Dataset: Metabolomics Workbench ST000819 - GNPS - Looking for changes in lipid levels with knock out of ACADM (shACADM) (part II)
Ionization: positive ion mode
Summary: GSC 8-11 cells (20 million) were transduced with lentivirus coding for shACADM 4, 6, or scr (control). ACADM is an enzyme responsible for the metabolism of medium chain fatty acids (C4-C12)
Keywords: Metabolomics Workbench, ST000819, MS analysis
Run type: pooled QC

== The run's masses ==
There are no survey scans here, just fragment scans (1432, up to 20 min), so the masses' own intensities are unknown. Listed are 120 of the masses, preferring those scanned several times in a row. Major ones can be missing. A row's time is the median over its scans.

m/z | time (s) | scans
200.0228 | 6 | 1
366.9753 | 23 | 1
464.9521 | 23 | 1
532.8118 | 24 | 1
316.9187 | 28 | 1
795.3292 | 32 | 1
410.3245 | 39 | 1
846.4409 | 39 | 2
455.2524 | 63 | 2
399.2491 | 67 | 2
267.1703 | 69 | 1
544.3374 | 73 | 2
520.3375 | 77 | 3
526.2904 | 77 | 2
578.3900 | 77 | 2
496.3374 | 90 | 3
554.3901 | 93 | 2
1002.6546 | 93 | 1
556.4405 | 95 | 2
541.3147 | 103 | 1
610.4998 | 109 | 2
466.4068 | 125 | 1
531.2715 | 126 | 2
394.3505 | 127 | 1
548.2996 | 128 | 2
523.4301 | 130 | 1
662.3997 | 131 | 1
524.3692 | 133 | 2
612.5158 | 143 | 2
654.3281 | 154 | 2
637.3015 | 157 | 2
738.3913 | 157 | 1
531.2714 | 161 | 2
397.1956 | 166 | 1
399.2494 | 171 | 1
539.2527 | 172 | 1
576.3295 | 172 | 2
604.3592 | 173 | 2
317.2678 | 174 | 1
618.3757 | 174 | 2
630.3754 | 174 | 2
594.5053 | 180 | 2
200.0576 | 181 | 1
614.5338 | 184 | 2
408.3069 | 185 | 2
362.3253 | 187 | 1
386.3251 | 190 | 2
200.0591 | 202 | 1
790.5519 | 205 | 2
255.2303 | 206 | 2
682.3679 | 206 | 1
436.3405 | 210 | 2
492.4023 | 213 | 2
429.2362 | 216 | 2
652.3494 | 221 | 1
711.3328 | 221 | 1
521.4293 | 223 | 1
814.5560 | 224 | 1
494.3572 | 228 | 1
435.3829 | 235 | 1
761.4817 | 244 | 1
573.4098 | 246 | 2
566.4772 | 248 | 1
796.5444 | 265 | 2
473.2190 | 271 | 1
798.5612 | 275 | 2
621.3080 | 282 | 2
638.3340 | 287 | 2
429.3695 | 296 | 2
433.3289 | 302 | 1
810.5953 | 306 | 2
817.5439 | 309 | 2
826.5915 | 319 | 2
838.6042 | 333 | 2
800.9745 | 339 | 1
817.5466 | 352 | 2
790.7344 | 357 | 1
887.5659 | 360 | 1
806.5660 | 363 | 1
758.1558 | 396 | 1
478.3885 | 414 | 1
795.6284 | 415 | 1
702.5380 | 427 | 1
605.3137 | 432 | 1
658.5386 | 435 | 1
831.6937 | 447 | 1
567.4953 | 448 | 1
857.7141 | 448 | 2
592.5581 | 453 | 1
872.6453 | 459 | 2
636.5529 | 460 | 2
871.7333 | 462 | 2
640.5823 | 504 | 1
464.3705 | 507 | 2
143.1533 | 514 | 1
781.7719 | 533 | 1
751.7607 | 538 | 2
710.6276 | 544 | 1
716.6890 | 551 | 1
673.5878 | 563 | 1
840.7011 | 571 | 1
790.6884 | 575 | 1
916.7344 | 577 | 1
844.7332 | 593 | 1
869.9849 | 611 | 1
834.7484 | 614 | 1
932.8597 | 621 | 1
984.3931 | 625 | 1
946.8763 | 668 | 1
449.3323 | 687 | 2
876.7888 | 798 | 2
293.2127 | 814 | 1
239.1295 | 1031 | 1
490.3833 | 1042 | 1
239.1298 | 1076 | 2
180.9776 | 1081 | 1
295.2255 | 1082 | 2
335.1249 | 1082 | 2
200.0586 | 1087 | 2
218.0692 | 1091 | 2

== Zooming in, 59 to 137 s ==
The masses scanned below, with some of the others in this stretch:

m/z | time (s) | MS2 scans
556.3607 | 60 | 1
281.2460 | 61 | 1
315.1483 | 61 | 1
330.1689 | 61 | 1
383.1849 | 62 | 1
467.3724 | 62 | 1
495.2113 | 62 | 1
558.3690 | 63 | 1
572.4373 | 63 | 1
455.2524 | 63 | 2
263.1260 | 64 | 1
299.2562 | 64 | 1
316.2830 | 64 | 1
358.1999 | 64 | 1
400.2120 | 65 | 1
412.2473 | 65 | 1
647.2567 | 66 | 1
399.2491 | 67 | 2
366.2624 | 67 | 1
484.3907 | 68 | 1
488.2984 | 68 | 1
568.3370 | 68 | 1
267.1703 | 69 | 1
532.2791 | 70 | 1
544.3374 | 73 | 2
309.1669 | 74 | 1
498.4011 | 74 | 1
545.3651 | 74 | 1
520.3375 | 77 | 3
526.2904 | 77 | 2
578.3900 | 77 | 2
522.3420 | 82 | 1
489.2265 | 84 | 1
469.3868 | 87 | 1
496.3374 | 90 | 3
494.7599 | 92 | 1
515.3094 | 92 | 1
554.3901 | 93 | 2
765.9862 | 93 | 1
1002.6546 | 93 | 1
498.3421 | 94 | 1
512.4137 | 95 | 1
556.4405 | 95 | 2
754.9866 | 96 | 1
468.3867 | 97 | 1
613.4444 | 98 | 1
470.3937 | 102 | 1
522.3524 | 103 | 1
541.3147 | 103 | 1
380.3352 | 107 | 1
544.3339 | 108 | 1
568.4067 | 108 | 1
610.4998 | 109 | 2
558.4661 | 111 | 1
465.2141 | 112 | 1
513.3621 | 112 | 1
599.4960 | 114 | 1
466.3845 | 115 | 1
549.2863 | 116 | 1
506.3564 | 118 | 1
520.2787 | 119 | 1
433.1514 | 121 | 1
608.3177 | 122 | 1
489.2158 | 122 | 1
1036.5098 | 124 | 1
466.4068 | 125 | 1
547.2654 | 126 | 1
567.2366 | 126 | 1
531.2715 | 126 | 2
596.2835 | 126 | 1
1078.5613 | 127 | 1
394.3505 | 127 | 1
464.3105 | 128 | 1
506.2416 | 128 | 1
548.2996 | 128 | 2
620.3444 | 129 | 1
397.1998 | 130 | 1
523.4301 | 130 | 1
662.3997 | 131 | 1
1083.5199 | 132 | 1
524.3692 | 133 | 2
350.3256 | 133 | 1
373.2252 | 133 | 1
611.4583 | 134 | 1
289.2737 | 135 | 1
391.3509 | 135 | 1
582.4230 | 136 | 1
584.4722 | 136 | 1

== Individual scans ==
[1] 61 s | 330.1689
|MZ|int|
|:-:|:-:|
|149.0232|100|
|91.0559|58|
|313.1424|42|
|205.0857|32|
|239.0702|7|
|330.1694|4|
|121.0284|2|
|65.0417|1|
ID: Benzyl butyl phthalate, CCCCOC(=O)c1ccccc1C(=O)OCc1ccccc1 or a close isomer (C19H20O4, [M+NH4]+). Class: Benzene and substituted derivatives.
Assigned peaks: 149.0232 C8H5O3+; 205.0857 C12H13O3+; 313.1424 C19H21O4+ loss of NH3; 330.1694 C19H24NO4+ (precursor)

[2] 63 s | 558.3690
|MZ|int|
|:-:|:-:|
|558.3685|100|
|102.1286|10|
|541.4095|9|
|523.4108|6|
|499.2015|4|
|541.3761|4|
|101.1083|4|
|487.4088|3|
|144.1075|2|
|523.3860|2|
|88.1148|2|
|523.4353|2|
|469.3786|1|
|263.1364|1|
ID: By mass alone: 102.1286 C6H16N+, 101.1083 C5H13N2+.

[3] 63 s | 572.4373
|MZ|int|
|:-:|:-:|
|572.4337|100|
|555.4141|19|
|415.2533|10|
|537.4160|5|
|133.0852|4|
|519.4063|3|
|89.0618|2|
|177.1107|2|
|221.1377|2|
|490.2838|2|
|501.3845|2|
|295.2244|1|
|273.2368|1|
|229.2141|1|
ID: Ion C28H62NO10+, likely [M+NH4]+ of C28H58O10; structure open. A better scan would help confirm this.
Assigned peaks: 133.0852 C6H13O3+; 177.1107 C8H17O4+; 221.1377 C10H21O5+; 295.2244 C18H31O3+; 415.2533 C18H39O10+; 555.4141 C28H59O10+ loss of NH3; 572.4337 C28H62NO10+ (precursor)
Structure candidates for C28H58O10 [M+NH4]+, most likely first: 0.37 CCCCCCCCCCOCCOCCOCCOCCOCCOCCOCCOCCOCCO; 0.04 CC(C)CCCCCCCOCCOCCOCCOCCOCCOCCOCCOCCOCCO; 0.59 something else

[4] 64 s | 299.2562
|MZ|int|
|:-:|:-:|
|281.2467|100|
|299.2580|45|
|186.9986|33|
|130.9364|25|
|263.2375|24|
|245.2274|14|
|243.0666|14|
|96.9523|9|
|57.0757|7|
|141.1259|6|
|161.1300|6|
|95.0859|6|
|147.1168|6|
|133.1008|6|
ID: Ion C18H35O3+, likely [M+H]+ of C18H34O3; structure open. Class: Fatty Acyls.
Assigned peaks: 95.0859 C7H11+; 133.1008 C10H13+; 147.1168 C11H15+; 245.2274 C18H29+ loss of 3 H2O; 263.2375 C18H31O+ loss of 2 H2O; 281.2467 C18H33O2+ loss of H2O; 299.2580 C18H35O3+ (precursor)
Structure candidates for C18H34O3 [M+H]+, most likely first: 0.16 10-Oxooctadecanoic acid, CCCCCCCCC(=O)CCCCCCCCC(=O)O; 0.07 FA 18:1+1O, CCCCCCCCC1OC1CCCCCCCC(=O)O; 0.04 9-Oxooctadecanoic acid, CCCCCCCCCC(=O)CCCCCCCC(=O)O; 0.04 8-oxo-octadecanoic acid, CCCCCCCCCCC(=O)CCCCCCC(=O)O; 0.69 something else

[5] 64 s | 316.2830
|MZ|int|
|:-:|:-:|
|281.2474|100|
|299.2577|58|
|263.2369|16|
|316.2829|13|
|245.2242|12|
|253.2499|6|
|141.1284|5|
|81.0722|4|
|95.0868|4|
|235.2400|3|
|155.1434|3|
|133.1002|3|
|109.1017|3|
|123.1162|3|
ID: Appears at about the same time as scan 4, and together they fit one molecule, C18H34O3, as [M+H]+ there and [M+NH4]+ here. The ion is then C18H38NO3+.
Assigned peaks: 141.1284 C9H17O+; 263.2369 C18H31O+ loss of 2 H2O + NH3; 281.2474 C18H33O2+ loss of H2O + NH3; 299.2577 C18H35O3+ loss of NH3; 316.2829 C18H38NO3+ (precursor)
Structure candidates for C18H34O3 [M+NH4]+, most likely first: 0.19 10-Oxooctadecanoic acid, CCCCCCCCC(=O)CCCCCCCCC(=O)O; 0.13 FA 18:1+1O, CCCCCCCCC1OC1CCCCCCCC(=O)O; 0.10 9-Oxooctadecanoic acid, CCCCCCCCCC(=O)CCCCCCCC(=O)O; 0.03 8-oxo-octadecanoic acid, CCCCCCCCCCC(=O)CCCCCCC(=O)O; 0.03 12-Oxooctadecanoic acid, CCCCCCC(=O)CCCCCCCCCCC(=O)O; 0.52 something else

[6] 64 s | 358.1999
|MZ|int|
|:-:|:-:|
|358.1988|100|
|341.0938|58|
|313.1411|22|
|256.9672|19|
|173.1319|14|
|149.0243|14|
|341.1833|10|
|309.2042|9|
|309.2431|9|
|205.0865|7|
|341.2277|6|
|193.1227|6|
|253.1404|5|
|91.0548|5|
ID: Tentative composition C21H28NO4+. This spectrum alone may not be enough to confirm it.

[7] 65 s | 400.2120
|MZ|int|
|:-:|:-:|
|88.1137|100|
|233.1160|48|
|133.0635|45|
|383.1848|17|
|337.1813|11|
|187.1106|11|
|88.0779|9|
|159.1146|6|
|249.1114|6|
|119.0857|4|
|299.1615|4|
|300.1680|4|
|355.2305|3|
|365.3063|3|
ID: Ion C23H30NO5+, likely [M+NH4]+ of C23H26O5; structure open. A better scan would help confirm this.
Assigned peaks: 119.0857 C9H11+; 133.0635 C9H9O+; 187.1106 C13H15O+; 233.1160 C14H17O3+; 249.1114 C14H17O4+; 337.1813 C22H25O3+ loss of CH5NO2; 383.1848 C23H27O5+ loss of NH3

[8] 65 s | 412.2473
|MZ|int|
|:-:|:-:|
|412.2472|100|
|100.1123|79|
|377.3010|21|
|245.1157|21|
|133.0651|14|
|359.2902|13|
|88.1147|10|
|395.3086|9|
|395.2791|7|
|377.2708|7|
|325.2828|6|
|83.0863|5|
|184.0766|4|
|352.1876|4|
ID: By mass alone: 100.1123 C6H14N+, 83.0863 C6H11+. Candidate ion formulas, none certain: C25H34NO4+ 0.23.

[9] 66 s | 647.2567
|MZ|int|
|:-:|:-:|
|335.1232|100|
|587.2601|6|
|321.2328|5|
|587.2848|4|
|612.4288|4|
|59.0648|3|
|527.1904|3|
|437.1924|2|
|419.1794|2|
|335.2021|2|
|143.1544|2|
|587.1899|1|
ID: Appears at about the same time as scan 1, and together they fit one molecule, C19H20O4, as [M+NH4]+ there and [2M+Na]+ here. So this ion is probably C38H40NaO8+.
Assigned peaks: 335.1232 C19H20NaO4+

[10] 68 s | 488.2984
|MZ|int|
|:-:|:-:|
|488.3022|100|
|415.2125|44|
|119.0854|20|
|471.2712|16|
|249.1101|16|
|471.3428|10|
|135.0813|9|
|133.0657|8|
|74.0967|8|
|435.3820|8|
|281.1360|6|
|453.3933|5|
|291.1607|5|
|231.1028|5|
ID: Tentative composition C28H42NO6+.
Assigned peaks: 119.0854 C9H11+; 133.0657 C9H9O+; 135.0813 C9H11O+; 231.1028 C14H15O3+; 249.1101 C14H17O4+; 281.1360 C15H21O5+; 291.1607 C17H23O4+; 415.2125 C24H31O6+ loss of C4H11N; 471.2712 C28H39O6+ loss of NH3; 488.3022 C28H42NO6+ (precursor)

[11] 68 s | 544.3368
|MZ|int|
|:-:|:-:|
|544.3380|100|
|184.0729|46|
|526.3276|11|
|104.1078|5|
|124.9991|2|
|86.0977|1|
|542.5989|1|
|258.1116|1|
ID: [M+H]+ of LPC 20:4, C28H50NO7P (rule-based lipid annotation).
Assigned peaks: 104.1078 C5H14NO+; 184.0729 C5H15NO4P+; 526.3276 C28H49NO6P+ loss of H2O; 544.3380 C28H51NO7P+ (precursor)

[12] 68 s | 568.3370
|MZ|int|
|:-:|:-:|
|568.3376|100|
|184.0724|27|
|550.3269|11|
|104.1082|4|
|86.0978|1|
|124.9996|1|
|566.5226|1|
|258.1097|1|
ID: lysophosphatidylcholine; LPC 22:6; C30H50NO7P; [M+H]+.
Assigned peaks: 184.0724 C5H15NO4P+; 550.3269 C30H49NO6P+ loss of H2O; 568.3376 C30H51NO7P+ (precursor)

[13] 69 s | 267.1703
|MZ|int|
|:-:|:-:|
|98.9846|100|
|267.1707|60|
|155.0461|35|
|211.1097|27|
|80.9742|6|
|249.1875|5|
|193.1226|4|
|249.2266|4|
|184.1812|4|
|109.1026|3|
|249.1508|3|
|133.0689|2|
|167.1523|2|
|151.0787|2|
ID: Best structure, with high confidence: Tributyl phosphate, CCCCOP(=O)(OCCCC)OCCCC (C12H27O4P, [M+H]+). Class: Organic phosphoric acids and derivatives.
Assigned peaks: 80.9742 H2O3P+; 98.9846 H4O4P+; 155.0461 C4H12O4P+; 211.1097 C8H20O4P+ (*OP(=O)(OCCCC)OCCCC); 267.1707 C12H28O4P+ (precursor)
Structure candidates for C12H27O4P [M+H]+, most likely first: 0.90 Tributyl phosphate, CCCCOP(=O)(OCCCC)OCCCC; 0.10 something else

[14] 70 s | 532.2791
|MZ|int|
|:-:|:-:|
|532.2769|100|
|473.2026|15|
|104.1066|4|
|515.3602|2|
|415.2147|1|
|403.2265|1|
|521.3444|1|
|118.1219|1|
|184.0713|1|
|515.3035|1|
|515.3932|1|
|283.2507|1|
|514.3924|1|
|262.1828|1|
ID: By mass alone: 118.1219 C6H16NO+, 104.1066 C5H14NO+. Often a marker: 104.1066 (choline); isomers are possible.

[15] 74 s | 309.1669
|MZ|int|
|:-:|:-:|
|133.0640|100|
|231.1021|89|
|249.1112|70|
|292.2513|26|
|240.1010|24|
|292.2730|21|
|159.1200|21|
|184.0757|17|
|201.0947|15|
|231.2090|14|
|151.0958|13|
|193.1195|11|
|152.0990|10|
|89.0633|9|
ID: Tentative composition C17H25O5+.
Assigned peaks: 133.0640 C9H9O+; 151.0958 C6H15O4+; 231.1021 C14H15O3+; 249.1112 C14H17O4+ loss of C3H8O

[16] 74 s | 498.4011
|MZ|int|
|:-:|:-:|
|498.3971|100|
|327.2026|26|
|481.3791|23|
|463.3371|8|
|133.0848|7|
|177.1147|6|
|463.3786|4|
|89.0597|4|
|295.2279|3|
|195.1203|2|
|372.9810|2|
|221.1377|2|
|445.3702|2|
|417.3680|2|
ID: Neutral losses: NH3 to 481.3791. By mass alone: 89.0597 C4H9O2+. Often a marker: 89.0597 (polyethylene glycol unit); isomers are possible.

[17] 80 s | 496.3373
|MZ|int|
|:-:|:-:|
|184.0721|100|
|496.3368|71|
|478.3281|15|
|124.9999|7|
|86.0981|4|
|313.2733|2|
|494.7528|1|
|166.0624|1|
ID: Composition C24H51NO7P+; not identified further. Class: Glycerophospholipids.
Assigned peaks: 124.9999 C2H6O4P+; 184.0721 C5H15NO4P+; 478.3281 C24H49NO6P+ loss of H2O; 496.3368 C24H51NO7P+ (precursor)

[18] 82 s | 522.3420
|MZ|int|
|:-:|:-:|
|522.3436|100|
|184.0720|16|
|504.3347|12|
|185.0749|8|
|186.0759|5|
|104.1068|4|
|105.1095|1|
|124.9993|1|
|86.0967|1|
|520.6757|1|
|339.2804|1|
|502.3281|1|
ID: Neutral losses: H2O to 504.3347. By mass alone: 104.1068 C5H14NO+. Often a marker: 104.1068 (choline); isomers are possible.

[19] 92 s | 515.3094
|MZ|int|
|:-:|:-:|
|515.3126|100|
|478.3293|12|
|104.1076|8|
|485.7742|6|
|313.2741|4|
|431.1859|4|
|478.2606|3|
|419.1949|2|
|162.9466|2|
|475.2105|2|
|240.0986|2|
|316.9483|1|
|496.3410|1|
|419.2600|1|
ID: By mass alone: 104.1076 C5H14NO+. Often a marker: 104.1076 (choline); isomers are possible.

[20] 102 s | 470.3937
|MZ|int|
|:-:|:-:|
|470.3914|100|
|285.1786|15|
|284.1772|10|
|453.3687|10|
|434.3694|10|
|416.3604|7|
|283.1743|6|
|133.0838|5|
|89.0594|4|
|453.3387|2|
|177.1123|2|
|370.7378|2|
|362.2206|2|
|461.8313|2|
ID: Composition C24H54NO7+; not identified further. What was isolated is the M+2 isotope of that ion.

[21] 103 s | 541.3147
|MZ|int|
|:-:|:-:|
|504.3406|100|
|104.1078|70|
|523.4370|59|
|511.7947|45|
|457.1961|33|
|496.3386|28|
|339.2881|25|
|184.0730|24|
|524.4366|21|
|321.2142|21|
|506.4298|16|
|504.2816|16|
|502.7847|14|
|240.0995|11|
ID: By mass alone: 104.1078 C5H14NO+. Often a marker: 104.1078 (choline); isomers are possible.

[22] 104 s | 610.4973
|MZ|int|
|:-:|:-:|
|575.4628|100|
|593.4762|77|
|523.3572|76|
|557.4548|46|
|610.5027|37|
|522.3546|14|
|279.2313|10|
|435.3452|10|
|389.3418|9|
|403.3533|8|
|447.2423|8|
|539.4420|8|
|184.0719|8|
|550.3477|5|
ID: Neutral losses: NH3 to 593.4762, H2O + NH3 to 575.4628.

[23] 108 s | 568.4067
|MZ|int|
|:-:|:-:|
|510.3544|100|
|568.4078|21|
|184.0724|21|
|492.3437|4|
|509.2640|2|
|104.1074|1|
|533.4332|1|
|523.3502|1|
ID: Candidate ion formulas, none certain: C34H54N3O4+ 0.10.

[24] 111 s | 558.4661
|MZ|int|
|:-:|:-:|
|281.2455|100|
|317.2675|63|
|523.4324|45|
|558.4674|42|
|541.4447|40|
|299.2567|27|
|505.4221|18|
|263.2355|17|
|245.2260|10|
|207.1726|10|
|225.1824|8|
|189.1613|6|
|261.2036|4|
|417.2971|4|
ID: Tentative composition C32H64NO6+.
Assigned peaks: 207.1726 C14H23O+; 245.2260 C18H29+; 263.2355 C18H31O+; 281.2455 C18H33O2+; 299.2567 C18H35O3+; 317.2675 C18H37O4+; 505.4221 C32H57O4+ loss of 2 H2O + NH3; 523.4324 C32H59O5+ loss of H2O + NH3; 541.4447 C32H61O6+ loss of NH3; 558.4674 C32H64NO6+ (precursor)

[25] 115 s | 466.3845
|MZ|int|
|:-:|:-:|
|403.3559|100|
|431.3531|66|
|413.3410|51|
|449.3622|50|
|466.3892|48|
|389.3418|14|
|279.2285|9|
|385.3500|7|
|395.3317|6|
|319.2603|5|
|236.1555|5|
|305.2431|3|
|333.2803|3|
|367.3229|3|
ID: Tentatively the lipid FA 28:4;O2 (C28H48O4, [M+NH4]+).
Assigned peaks: 389.3418 C26H45O2+ loss of C2H7NO2; 395.3317 C28H43O+; 403.3559 C27H47O2+ loss of CH5NO2; 413.3410 C28H45O2+ loss of 2 H2O + NH3; 431.3531 C28H47O3+ loss of H2O + NH3; 449.3622 C28H49O4+ loss of NH3; 466.3892 C28H52NO4+ (precursor)

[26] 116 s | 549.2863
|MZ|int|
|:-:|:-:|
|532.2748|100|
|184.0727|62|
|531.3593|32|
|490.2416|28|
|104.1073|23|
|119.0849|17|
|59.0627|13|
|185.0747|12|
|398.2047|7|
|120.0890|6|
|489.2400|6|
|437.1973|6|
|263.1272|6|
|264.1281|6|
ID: By mass alone: 119.0849 C9H11+, 104.1073 C5H14NO+. Often a marker: 104.1073 (choline); isomers are possible.

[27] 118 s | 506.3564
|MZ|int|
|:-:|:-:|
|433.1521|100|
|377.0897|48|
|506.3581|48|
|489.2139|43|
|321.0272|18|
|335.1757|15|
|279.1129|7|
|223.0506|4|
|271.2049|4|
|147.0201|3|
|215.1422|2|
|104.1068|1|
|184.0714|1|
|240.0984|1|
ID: Tentative composition C26H53NO6P+. Much of the strong signal is not assigned to this ion.

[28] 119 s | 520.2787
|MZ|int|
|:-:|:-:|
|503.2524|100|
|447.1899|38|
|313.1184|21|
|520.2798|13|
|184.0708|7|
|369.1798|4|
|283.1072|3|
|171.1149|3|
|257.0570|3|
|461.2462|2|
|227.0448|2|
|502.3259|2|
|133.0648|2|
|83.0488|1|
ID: Neutral losses: NH3 to 503.2524. Candidate ion formulas, none certain: C30H38N3O5+ 0.68; C25H43N3NaO5S+ 0.11. Under C30H38N3O5+: peaks explained: 503.2524 C30H35N2O5+, 447.1899 C26H27N2O5+, 313.1184 C17H17N2O4+, 184.0708 C7H10N3O3+.

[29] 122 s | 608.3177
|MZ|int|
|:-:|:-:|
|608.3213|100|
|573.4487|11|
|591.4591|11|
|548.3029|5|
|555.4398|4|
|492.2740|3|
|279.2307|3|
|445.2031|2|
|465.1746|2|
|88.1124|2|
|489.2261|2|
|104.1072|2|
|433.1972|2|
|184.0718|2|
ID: By mass alone: 104.1072 C5H14NO+, 88.1124 C5H14N+. Often a marker: 104.1072 (choline); isomers are possible.

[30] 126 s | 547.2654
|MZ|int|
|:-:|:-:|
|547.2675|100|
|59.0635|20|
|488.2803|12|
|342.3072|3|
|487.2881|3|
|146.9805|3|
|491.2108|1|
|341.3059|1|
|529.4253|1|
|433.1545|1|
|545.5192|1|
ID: Tentative composition C25H45N2O7P2+. Another ion of the same compound would help confirm this.

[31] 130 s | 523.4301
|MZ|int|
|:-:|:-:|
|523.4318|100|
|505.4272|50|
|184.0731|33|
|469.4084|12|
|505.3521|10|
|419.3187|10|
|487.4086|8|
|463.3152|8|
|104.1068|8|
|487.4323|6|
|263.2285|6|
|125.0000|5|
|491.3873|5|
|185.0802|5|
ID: Neutral losses: 2 H2O to 487.4086. By mass alone: 104.1068 C5H14NO+. Often a marker: 104.1068 (choline); isomers are possible.

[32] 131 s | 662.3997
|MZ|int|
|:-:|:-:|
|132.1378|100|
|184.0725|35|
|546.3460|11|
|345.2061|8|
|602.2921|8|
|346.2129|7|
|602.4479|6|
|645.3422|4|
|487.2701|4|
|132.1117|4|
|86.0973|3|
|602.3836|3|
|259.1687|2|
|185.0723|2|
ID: By mass alone: 132.1378 C7H18NO+. Candidate ion formulas, none certain: C40H56NO7+ 0.09.

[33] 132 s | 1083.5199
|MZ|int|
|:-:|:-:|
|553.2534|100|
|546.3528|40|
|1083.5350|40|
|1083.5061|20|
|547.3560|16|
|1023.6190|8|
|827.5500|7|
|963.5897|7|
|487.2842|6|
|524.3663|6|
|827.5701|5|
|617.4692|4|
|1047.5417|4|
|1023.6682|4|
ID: Tentative composition C66H76NaO12+. Another ion of the same compound would help confirm this. Much of the strong signal is not assigned to this ion.

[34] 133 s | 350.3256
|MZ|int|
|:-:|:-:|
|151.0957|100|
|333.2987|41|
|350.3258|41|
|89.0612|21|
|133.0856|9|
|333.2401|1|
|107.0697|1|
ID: Tentatively 2-[2-(2-tridecoxyethoxy)ethoxy]ethanol, CCCCCCCCCCCCCOCCOCCOCCO or a related isomer (C19H40O4, [M+NH4]+).
Assigned peaks: 151.0957 C6H15O4+; 333.2987 C19H41O4+ loss of NH3; 350.3258 C19H44NO4+ (precursor)

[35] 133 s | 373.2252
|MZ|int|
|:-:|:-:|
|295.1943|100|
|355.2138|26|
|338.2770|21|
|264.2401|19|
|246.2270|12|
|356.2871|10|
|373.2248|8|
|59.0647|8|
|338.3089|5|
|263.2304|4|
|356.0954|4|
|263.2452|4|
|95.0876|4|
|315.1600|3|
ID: Candidate ion formulas, none certain: C17H33N4O3S+ 0.20.

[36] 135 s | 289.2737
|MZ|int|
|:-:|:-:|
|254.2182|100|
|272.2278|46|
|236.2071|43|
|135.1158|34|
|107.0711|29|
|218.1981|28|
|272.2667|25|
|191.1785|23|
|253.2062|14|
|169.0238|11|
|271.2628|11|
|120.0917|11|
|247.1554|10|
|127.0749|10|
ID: Not annotated.

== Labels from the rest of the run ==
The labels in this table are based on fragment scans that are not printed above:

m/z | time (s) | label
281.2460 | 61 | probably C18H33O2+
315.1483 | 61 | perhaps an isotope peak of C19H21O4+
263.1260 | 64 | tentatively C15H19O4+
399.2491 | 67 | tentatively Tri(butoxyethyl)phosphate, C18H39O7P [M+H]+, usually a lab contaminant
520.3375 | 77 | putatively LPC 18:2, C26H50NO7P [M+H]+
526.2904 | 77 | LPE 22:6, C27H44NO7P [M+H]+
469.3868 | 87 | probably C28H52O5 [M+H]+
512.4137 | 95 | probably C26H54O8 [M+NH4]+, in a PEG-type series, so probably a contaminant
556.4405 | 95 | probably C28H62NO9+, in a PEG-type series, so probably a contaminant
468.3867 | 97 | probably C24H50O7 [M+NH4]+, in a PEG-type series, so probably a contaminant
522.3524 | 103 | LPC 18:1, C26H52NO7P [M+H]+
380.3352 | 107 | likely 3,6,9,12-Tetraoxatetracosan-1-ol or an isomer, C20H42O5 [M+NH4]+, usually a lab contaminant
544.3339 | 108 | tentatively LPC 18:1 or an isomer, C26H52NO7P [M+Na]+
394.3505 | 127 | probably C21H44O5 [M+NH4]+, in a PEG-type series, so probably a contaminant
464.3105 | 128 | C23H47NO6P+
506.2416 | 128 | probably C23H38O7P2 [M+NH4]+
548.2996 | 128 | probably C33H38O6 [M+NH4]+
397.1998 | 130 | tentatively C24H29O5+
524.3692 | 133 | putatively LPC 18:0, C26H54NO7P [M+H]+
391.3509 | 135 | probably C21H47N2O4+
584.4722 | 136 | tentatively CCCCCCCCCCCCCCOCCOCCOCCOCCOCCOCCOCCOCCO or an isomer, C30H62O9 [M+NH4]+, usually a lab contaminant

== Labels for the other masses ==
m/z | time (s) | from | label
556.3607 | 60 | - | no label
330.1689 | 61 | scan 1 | Benzyl butyl phthalate or an isomer, C19H20O4 [M+NH4]+, usually a lab contaminant
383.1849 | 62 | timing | probably [M+H]+ of the molecule that gives 400.2120 (C23H26O5)
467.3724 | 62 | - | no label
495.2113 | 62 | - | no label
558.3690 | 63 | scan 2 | no label
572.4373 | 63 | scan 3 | probably C28H58O10 [M+NH4]+
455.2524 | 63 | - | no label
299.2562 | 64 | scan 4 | probably C18H34O3 [M+H]+
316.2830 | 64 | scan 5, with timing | probably [M+NH4]+ of the molecule that gives 299.2562 (C18H34O3)
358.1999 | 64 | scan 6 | tentatively C21H28NO4+
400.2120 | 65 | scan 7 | probably C23H26O5 [M+NH4]+
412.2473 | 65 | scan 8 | no label
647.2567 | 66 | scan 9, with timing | probably [2M+Na]+ of the molecule that gives 330.1689 (Benzyl butyl phthalate or an isomer), usually a lab contaminant
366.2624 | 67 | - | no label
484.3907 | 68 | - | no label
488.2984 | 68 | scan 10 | tentatively C28H42NO6+
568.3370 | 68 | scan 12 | LPC 22:6, C30H50NO7P [M+H]+
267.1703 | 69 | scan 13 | Tributyl phosphate, C12H27O4P [M+H]+, usually a lab contaminant
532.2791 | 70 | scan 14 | no label
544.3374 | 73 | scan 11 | LPC 20:4, C28H50NO7P [M+H]+
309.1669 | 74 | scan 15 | tentatively C17H25O5+
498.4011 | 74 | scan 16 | no label
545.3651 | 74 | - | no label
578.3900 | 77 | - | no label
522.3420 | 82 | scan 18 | no label
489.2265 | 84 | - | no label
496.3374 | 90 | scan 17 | C24H51NO7P+
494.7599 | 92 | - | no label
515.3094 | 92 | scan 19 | no label
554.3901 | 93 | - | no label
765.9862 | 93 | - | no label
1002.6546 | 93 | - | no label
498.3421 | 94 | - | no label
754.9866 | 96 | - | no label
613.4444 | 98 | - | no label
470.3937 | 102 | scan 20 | perhaps an isotope peak of C24H54NO7+
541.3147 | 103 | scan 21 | no label
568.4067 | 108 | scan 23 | no label
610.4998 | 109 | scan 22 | no label
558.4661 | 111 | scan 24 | tentatively C32H64NO6+
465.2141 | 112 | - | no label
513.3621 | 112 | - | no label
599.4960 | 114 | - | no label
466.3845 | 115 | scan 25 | tentatively FA 28:4;O2, C28H48O4 [M+NH4]+
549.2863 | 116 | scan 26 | no label
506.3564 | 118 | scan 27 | tentatively C26H53NO6P+ (the spectrum may be mixed)
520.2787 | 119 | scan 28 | no label
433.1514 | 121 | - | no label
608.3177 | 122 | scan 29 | no label
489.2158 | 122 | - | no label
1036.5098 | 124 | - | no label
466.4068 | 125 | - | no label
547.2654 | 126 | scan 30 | tentatively C25H45N2O7P2+
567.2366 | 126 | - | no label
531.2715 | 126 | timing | probably [M+H]+ of the molecule that gives 548.2996 (C33H38O6)
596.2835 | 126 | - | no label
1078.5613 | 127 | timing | probably [2M+NH4]+ of the molecule that gives 548.2996 (C33H38O6)
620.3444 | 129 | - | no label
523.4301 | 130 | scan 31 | no label
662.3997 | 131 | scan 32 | no label
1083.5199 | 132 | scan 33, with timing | probably [2M+Na]+ of the molecule that gives 548.2996 (C33H38O6)
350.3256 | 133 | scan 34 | tentatively 2-[2-(2-tridecoxyethoxy)ethoxy]ethanol or an isomer, C19H40O4 [M+NH4]+, usually a lab contaminant
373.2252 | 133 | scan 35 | no label
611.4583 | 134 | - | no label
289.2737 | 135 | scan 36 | no label
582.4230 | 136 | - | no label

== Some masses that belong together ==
- At 61 s, 2 masses probably come from one molecule, Benzyl butyl phthalate or an isomer (C19H20O4), usually a lab contaminant: 330.1689 [M+NH4]+ and 647.2567 [2M+Na]+.
- At 64 s, 2 masses probably come from one molecule, C18H34O3: 299.2562 [M+H]+ and 316.2830 [M+NH4]+.
- At 65 s, 2 masses probably come from one molecule, C23H26O5: 400.2120 [M+NH4]+ and 383.1849 [M+H]+.
- At 128 s, 4 masses probably come from one molecule, C33H38O6: 548.2996 [M+NH4]+, 531.2715 [M+H]+, 1083.5199 [2M+Na]+ and 1078.5613 [2M+NH4]+.